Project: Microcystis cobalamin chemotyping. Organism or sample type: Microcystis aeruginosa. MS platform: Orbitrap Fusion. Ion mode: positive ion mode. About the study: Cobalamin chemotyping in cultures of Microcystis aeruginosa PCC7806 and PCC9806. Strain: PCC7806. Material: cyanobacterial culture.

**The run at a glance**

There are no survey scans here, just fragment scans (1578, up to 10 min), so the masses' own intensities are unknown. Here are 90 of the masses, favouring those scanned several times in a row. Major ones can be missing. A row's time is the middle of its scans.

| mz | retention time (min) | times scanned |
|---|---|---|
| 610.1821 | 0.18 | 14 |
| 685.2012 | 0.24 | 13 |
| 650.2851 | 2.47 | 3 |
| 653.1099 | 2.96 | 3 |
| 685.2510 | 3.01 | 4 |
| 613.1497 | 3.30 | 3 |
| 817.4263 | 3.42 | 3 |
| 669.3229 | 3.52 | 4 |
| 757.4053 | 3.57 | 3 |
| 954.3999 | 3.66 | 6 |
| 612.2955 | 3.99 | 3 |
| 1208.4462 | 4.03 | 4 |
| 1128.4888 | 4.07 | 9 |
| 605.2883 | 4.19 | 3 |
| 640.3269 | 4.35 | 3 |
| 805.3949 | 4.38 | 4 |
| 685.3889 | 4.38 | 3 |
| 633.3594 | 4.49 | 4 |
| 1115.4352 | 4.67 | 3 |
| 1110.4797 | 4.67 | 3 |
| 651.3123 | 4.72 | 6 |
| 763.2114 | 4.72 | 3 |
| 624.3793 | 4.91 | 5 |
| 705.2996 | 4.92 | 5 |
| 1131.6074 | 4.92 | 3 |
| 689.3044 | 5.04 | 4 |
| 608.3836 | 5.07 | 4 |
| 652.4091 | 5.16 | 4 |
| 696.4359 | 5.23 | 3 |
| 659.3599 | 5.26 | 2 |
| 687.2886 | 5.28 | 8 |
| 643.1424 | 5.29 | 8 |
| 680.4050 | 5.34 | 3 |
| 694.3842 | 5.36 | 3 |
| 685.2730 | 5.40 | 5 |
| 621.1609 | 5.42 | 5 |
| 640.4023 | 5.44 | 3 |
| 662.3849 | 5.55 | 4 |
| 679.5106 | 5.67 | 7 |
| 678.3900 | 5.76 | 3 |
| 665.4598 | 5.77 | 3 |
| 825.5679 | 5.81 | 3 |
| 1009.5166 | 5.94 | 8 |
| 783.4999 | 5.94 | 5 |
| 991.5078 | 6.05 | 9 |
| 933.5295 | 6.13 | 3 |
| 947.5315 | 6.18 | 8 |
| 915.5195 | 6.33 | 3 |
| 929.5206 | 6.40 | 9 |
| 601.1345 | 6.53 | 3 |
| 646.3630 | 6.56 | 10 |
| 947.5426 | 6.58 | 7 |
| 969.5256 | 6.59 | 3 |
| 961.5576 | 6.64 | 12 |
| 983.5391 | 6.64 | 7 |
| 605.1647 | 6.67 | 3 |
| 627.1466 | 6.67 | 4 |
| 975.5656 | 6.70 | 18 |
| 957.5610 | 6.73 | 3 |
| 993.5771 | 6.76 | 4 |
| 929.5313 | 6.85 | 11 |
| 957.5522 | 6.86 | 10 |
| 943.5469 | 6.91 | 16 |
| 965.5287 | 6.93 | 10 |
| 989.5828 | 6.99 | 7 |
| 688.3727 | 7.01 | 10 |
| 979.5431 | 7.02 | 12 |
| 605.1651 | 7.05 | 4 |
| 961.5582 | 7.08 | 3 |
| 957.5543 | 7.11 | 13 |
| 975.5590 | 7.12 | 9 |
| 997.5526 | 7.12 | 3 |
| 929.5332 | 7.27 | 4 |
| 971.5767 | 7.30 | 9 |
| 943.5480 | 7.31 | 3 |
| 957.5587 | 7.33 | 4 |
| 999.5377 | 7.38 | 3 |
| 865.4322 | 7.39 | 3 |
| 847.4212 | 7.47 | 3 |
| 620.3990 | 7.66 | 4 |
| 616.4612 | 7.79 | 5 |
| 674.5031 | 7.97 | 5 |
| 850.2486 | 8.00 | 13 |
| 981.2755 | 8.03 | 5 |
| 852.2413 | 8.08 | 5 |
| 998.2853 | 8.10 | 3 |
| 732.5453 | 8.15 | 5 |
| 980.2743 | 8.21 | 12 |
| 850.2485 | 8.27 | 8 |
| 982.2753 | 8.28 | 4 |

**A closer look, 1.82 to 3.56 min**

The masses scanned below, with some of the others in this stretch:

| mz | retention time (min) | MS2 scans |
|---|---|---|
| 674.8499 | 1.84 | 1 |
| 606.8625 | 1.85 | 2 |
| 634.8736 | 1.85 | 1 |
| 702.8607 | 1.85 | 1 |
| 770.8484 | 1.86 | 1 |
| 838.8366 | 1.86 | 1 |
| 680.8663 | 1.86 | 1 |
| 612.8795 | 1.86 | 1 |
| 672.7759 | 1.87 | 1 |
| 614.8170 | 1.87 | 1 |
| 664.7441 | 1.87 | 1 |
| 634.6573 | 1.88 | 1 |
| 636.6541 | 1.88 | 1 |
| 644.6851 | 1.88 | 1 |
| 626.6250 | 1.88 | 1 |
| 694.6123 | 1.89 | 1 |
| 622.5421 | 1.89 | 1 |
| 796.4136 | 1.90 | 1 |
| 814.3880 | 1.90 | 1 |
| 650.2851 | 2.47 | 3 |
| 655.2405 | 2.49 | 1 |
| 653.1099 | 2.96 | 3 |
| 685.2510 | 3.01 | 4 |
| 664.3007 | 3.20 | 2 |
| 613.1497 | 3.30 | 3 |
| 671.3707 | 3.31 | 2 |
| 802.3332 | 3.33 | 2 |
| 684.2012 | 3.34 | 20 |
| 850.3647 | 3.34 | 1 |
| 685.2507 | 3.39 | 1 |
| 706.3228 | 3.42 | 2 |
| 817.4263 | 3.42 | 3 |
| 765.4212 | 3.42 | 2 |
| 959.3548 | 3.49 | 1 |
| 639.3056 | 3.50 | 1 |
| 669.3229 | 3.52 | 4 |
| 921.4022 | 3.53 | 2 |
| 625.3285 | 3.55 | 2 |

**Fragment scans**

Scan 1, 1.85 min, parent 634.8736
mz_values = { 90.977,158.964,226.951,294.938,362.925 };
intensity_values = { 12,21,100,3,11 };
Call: Likely salt cluster ion. (p = 0.80)

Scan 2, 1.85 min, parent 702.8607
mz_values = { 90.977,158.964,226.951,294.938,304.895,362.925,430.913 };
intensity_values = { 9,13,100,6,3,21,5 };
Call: Likely salt cluster ion. (p = 0.82)

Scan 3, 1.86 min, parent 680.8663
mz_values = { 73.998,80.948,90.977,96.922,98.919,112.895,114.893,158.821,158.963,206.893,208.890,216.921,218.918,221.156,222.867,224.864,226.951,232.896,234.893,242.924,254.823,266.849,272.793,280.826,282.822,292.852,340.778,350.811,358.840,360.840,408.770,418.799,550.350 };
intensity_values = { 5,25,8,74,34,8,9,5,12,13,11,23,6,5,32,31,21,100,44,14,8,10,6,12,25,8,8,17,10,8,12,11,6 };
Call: Likely inorganic or metal-containing ion. (p = 0.80)

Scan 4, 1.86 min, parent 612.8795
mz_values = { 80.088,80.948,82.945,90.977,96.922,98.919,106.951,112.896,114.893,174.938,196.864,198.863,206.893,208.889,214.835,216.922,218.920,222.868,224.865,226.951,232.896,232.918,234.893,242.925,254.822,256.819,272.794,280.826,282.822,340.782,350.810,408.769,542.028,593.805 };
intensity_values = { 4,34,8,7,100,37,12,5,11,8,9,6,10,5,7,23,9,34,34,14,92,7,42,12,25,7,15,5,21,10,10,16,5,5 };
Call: Likely inorganic or metal-containing ion. (p = 0.80)

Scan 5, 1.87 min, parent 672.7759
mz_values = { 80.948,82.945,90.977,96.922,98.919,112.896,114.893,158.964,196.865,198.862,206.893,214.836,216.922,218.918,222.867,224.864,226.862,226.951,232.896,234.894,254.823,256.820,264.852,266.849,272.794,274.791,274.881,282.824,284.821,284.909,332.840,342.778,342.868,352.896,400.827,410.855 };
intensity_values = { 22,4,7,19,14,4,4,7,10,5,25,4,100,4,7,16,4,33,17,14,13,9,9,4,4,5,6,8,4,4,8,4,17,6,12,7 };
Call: Likely inorganic or metal-containing ion. (p = 0.80)

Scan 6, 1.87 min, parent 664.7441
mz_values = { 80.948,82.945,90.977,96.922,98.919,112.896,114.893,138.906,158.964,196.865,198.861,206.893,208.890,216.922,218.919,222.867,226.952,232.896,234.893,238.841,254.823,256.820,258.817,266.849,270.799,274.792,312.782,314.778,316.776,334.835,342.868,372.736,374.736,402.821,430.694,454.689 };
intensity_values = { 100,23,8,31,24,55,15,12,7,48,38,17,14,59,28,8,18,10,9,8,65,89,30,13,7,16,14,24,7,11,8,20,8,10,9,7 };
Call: Likely inorganic or metal-containing ion. (p = 0.80)

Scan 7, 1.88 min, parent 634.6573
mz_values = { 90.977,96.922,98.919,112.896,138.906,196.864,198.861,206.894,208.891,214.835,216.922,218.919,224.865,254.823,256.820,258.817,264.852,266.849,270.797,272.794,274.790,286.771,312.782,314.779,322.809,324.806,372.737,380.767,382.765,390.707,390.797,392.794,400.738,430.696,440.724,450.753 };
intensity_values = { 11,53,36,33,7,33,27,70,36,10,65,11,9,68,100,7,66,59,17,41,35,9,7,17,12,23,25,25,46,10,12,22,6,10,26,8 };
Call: Likely inorganic or metal-containing ion. (p = 0.65)

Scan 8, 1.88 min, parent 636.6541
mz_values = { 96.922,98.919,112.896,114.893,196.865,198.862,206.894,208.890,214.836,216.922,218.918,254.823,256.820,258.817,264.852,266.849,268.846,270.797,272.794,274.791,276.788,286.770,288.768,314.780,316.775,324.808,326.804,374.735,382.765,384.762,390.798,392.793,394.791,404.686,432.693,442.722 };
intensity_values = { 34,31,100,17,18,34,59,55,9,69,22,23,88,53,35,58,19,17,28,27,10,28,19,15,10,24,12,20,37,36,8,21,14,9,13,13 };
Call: Likely inorganic or metal-containing ion. (p = 0.65)

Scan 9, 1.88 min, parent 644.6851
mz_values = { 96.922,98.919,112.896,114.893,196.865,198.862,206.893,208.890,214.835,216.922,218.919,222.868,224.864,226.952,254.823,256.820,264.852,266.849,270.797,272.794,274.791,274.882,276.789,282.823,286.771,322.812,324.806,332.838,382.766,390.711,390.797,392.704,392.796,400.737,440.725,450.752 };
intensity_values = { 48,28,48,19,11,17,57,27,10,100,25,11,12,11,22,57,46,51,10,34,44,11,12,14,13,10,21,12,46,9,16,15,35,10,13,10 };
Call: Likely inorganic or metal-containing ion. (p = 0.65)

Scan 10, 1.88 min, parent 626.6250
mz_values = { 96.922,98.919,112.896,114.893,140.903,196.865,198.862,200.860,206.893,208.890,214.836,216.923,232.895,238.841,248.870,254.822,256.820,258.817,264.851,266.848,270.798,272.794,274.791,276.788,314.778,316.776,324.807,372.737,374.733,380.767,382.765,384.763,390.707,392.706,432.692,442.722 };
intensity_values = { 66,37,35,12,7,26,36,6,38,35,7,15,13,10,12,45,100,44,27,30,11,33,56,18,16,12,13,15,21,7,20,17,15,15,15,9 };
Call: Likely inorganic or metal-containing ion. (p = 0.65)

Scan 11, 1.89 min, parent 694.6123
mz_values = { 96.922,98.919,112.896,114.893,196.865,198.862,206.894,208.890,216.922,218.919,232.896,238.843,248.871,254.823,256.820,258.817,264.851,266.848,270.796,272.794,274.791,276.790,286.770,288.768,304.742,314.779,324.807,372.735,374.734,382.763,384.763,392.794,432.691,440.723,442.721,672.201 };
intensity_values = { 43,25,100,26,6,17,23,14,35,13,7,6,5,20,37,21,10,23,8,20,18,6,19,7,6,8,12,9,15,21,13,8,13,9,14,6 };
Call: Likely inorganic or metal-containing ion. (p = 0.65)

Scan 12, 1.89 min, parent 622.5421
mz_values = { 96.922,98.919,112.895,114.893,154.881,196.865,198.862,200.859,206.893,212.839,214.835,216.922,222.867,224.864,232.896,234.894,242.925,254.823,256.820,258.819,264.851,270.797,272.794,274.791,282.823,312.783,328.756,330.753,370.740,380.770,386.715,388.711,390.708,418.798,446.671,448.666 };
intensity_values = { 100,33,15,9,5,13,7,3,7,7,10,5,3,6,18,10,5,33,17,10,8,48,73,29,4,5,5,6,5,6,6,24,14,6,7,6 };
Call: Likely inorganic or metal-containing ion. (p = 0.65)

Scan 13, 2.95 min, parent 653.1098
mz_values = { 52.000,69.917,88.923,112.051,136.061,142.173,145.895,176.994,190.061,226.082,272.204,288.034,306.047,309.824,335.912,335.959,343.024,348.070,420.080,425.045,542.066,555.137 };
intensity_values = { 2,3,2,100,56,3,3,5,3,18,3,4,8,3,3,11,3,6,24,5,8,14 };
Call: Likely formula C19H26N8O14P2 ([M+H]+, ion C19H27N8O14P2+). (p = 0.97).
Peak assignments:
- 136.061 = C5H6N5+
- 112.051 = C4H6N3O+
Candidates for C19H26N8O14P2 [M+H]+, with the chance of each:
- Nc1ccn(C2OC(COP(=O)(O)OC3C(CO)OC(n4cnc5c(N)ncnc54)C3OP(=O)(O)O)C(O)C2O)c(=O)n1, p=0.11
- Nc1ccn(C2OC(COP(=O)(O)OC3C(COP(=O)(O)O)OC(n4cnc5c(N)ncnc54)C3O)C(O)C2O)c(=O)n1, p=0.10
- Nc1ccn(C2OC(COP(=O)(O)OC3C(CO)OC(n4cnc5c(N)ncnc54)C3O)C(OP(=O)(O)O)C2O)c(=O)n1, p=0.07
- Nc1ccn(C2OC(COP(=O)(O)OC3C(O)C(COP(=O)(O)O)OC3n3cnc4c(N)ncnc43)C(O)C2O)c(=O)n1, p=0.03
- not listed, p=0.69

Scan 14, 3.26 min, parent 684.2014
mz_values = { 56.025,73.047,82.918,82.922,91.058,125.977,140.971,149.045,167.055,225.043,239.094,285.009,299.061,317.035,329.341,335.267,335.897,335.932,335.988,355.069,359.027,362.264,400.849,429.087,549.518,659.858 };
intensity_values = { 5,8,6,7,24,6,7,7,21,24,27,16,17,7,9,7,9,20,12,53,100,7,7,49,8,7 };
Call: Likely siloxane background ion. (p = 0.95)

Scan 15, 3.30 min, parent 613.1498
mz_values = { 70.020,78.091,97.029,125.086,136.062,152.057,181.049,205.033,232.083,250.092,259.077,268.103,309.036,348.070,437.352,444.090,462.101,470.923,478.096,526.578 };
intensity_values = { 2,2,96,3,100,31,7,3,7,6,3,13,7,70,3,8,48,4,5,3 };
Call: Likely formula C20H25N10O11P ([M+H]+, ion C20H26N10O11P+). (p = 0.97).
Peak assignments:
- 444.090 = C17H14N7O8+
- 152.057 = C5H6N5O+
- 136.062 = C5H6N5+
- 97.029 = C5H5O2+
Candidates for C20H25N10O11P [M+H]+, with the chance of each:
- Nc1nc2c(ncn2C2OC(CO)C(OP(=O)(O)OCC3OC(n4cnc5c(N)ncnc54)C(O)C3O)C2O)c(=O)[nH]1, p=0.14
- Nc1nc2c(ncn2C2OC(CO)C(O)C2OP(=O)(O)OCC2OC(n3cnc4c(N)ncnc43)C(O)C2O)c(=O)[nH]1, p=0.10
- Nc1nc2c(ncn2C2OC(COP(=O)(O)OC3C(CO)OC(n4cnc5c(N)ncnc54)C3O)C(O)C2O)c(=O)[nH]1, p=0.08
- not listed, p=0.68

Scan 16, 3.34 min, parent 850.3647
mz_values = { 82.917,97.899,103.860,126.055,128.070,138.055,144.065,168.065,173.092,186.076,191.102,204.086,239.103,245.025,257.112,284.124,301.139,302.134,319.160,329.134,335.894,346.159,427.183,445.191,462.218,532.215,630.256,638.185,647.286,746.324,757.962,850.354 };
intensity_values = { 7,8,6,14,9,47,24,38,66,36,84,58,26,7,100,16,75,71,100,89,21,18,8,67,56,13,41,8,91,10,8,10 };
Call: Likely formula C34H55N7O18 ([M+H]+, ion C34H56N7O18+). (p = 0.93).
Peak assignments:
- 746.324 = C32H50N4O16+•
- 532.215 = C22H34N3O12+
- 427.183 = C18H27N4O8+
- 346.159 = C26H20N+
- 329.134 = C14H21N2O7+
- 319.160 = C10H21N7O5+•
- 302.134 = C12H20N3O6+
- 301.139 = C13H21N2O6+
- 284.124 = C12H18N3O5+
- 245.025 = C4H9N2O10+
- 239.103 = C11H15N2O4+
- 204.086 = C8H14NO5+
- 191.102 = C7H15N2O4+
- 186.076 = C8H12NO4+
- 173.092 = C7H13N2O3+
- 168.065 = C8H10NO3+
- 144.065 = C6H10NO3+
- 138.055 = C7H8NO2+
- 128.070 = C6H10NO2+
- 126.055 = C6H8NO2+
Candidates for C34H55N7O18 [M+H]+, with the chance of each:
- CC(=O)NC1C(OC2C3COC(O3)C(NC(C)=O)C2OC(C)C(=O)NC(C)C(=O)NC(CCC(=O)NC(CCCC(N)C(=O)O)C(=O)O)C(N)=O)OC(CO)C(O)C1O, p=0.43
- not listed, p=0.57

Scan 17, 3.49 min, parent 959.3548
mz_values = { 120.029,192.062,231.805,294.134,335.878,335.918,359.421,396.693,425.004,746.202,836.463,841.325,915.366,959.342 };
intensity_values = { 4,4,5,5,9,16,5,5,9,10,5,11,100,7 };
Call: Tentative composition C37H60KN8O19+. Another ion of the same compound would help confirm this.

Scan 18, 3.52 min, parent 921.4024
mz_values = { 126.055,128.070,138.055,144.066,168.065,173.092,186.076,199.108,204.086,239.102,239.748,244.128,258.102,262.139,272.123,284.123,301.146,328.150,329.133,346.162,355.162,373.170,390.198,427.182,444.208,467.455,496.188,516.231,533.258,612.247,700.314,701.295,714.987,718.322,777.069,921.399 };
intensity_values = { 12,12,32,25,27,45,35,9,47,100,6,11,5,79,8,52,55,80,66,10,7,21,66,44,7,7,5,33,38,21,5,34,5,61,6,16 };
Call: Likely formula C37H60N8O19 ([M+H]+, ion C37H61N8O19+). (p = 0.96). Class: Carboxylic acids and derivatives.
Peak assignments:
- 921.399 = C37H61N8O19+ (precursor)
- 701.295 = C24H45N8O16+
- 533.258 = C21H37N6O10+
- 516.231 = C21H34N5O10+
- 467.455 = C25H55N8+
- 355.162 = C15H23N4O6+
- 328.150 = C14H22N3O6+
- 301.146 = C19H17N4+
- 284.123 = C10H16N6O4+•
- 262.139 = C10H20N3O5+
- 258.102 = C17H12N3+
- 244.128 = C8H16N6O3+•
- 239.102 = C11H15N2O4+
- 204.086 = C8H14NO5+
- 199.108 = C9H15N2O3+
- 186.076 = C8H12NO4+
- 173.092 = C7H13N2O3+
- 168.065 = C8H10NO3+
- 144.066 = C6H10NO3+
- 138.055 = C7H8NO2+
- 128.070 = C6H10NO2+
- 126.055 = C6H8NO2+

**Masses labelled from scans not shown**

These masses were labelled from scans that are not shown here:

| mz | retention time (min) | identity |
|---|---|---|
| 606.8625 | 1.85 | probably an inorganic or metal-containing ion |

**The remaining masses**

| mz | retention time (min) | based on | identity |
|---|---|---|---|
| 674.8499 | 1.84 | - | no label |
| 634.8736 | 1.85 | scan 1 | probably a salt cluster ion |
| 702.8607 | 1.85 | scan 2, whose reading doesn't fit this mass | no label |
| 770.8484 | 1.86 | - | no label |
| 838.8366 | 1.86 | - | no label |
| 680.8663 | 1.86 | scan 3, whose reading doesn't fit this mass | no label |
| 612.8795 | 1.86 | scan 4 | probably an inorganic or metal-containing ion |
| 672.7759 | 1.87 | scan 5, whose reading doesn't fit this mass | no label |
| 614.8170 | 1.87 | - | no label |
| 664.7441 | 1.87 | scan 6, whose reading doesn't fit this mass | no label |
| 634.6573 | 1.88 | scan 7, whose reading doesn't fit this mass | no label |
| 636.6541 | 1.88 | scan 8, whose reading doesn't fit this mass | no label |
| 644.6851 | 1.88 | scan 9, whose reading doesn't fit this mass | no label |
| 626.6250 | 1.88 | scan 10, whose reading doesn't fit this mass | no label |
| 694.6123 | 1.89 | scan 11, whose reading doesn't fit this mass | no label |
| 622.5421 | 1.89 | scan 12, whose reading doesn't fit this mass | no label |
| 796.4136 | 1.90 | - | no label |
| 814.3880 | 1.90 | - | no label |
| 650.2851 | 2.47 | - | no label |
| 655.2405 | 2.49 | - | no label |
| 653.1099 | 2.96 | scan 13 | probably C19H26N8O14P2 [M+H]+ |
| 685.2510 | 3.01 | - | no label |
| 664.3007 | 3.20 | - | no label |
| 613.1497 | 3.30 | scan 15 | probably C20H25N10O11P [M+H]+ |
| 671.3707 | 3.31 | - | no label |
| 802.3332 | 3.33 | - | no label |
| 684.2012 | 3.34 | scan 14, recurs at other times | probably a siloxane background ion (perhaps background, or a peak's tail) |
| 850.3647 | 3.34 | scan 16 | probably C34H55N7O18 [M+H]+ |
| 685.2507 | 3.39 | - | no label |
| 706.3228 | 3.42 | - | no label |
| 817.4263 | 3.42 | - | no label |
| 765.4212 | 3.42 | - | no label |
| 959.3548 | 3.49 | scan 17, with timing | probably [M+K]+ of the molecule that gives 921.4022 (C37H60N8O19) |
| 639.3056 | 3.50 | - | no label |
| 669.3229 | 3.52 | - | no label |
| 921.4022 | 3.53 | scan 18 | probably C37H60N8O19 [M+H]+ |
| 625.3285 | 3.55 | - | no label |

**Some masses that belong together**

- At 3.53 min, 2 masses probably come from one molecule, C37H60N8O19: 921.4022 [M+H]+ and 959.3548 [M+K]+.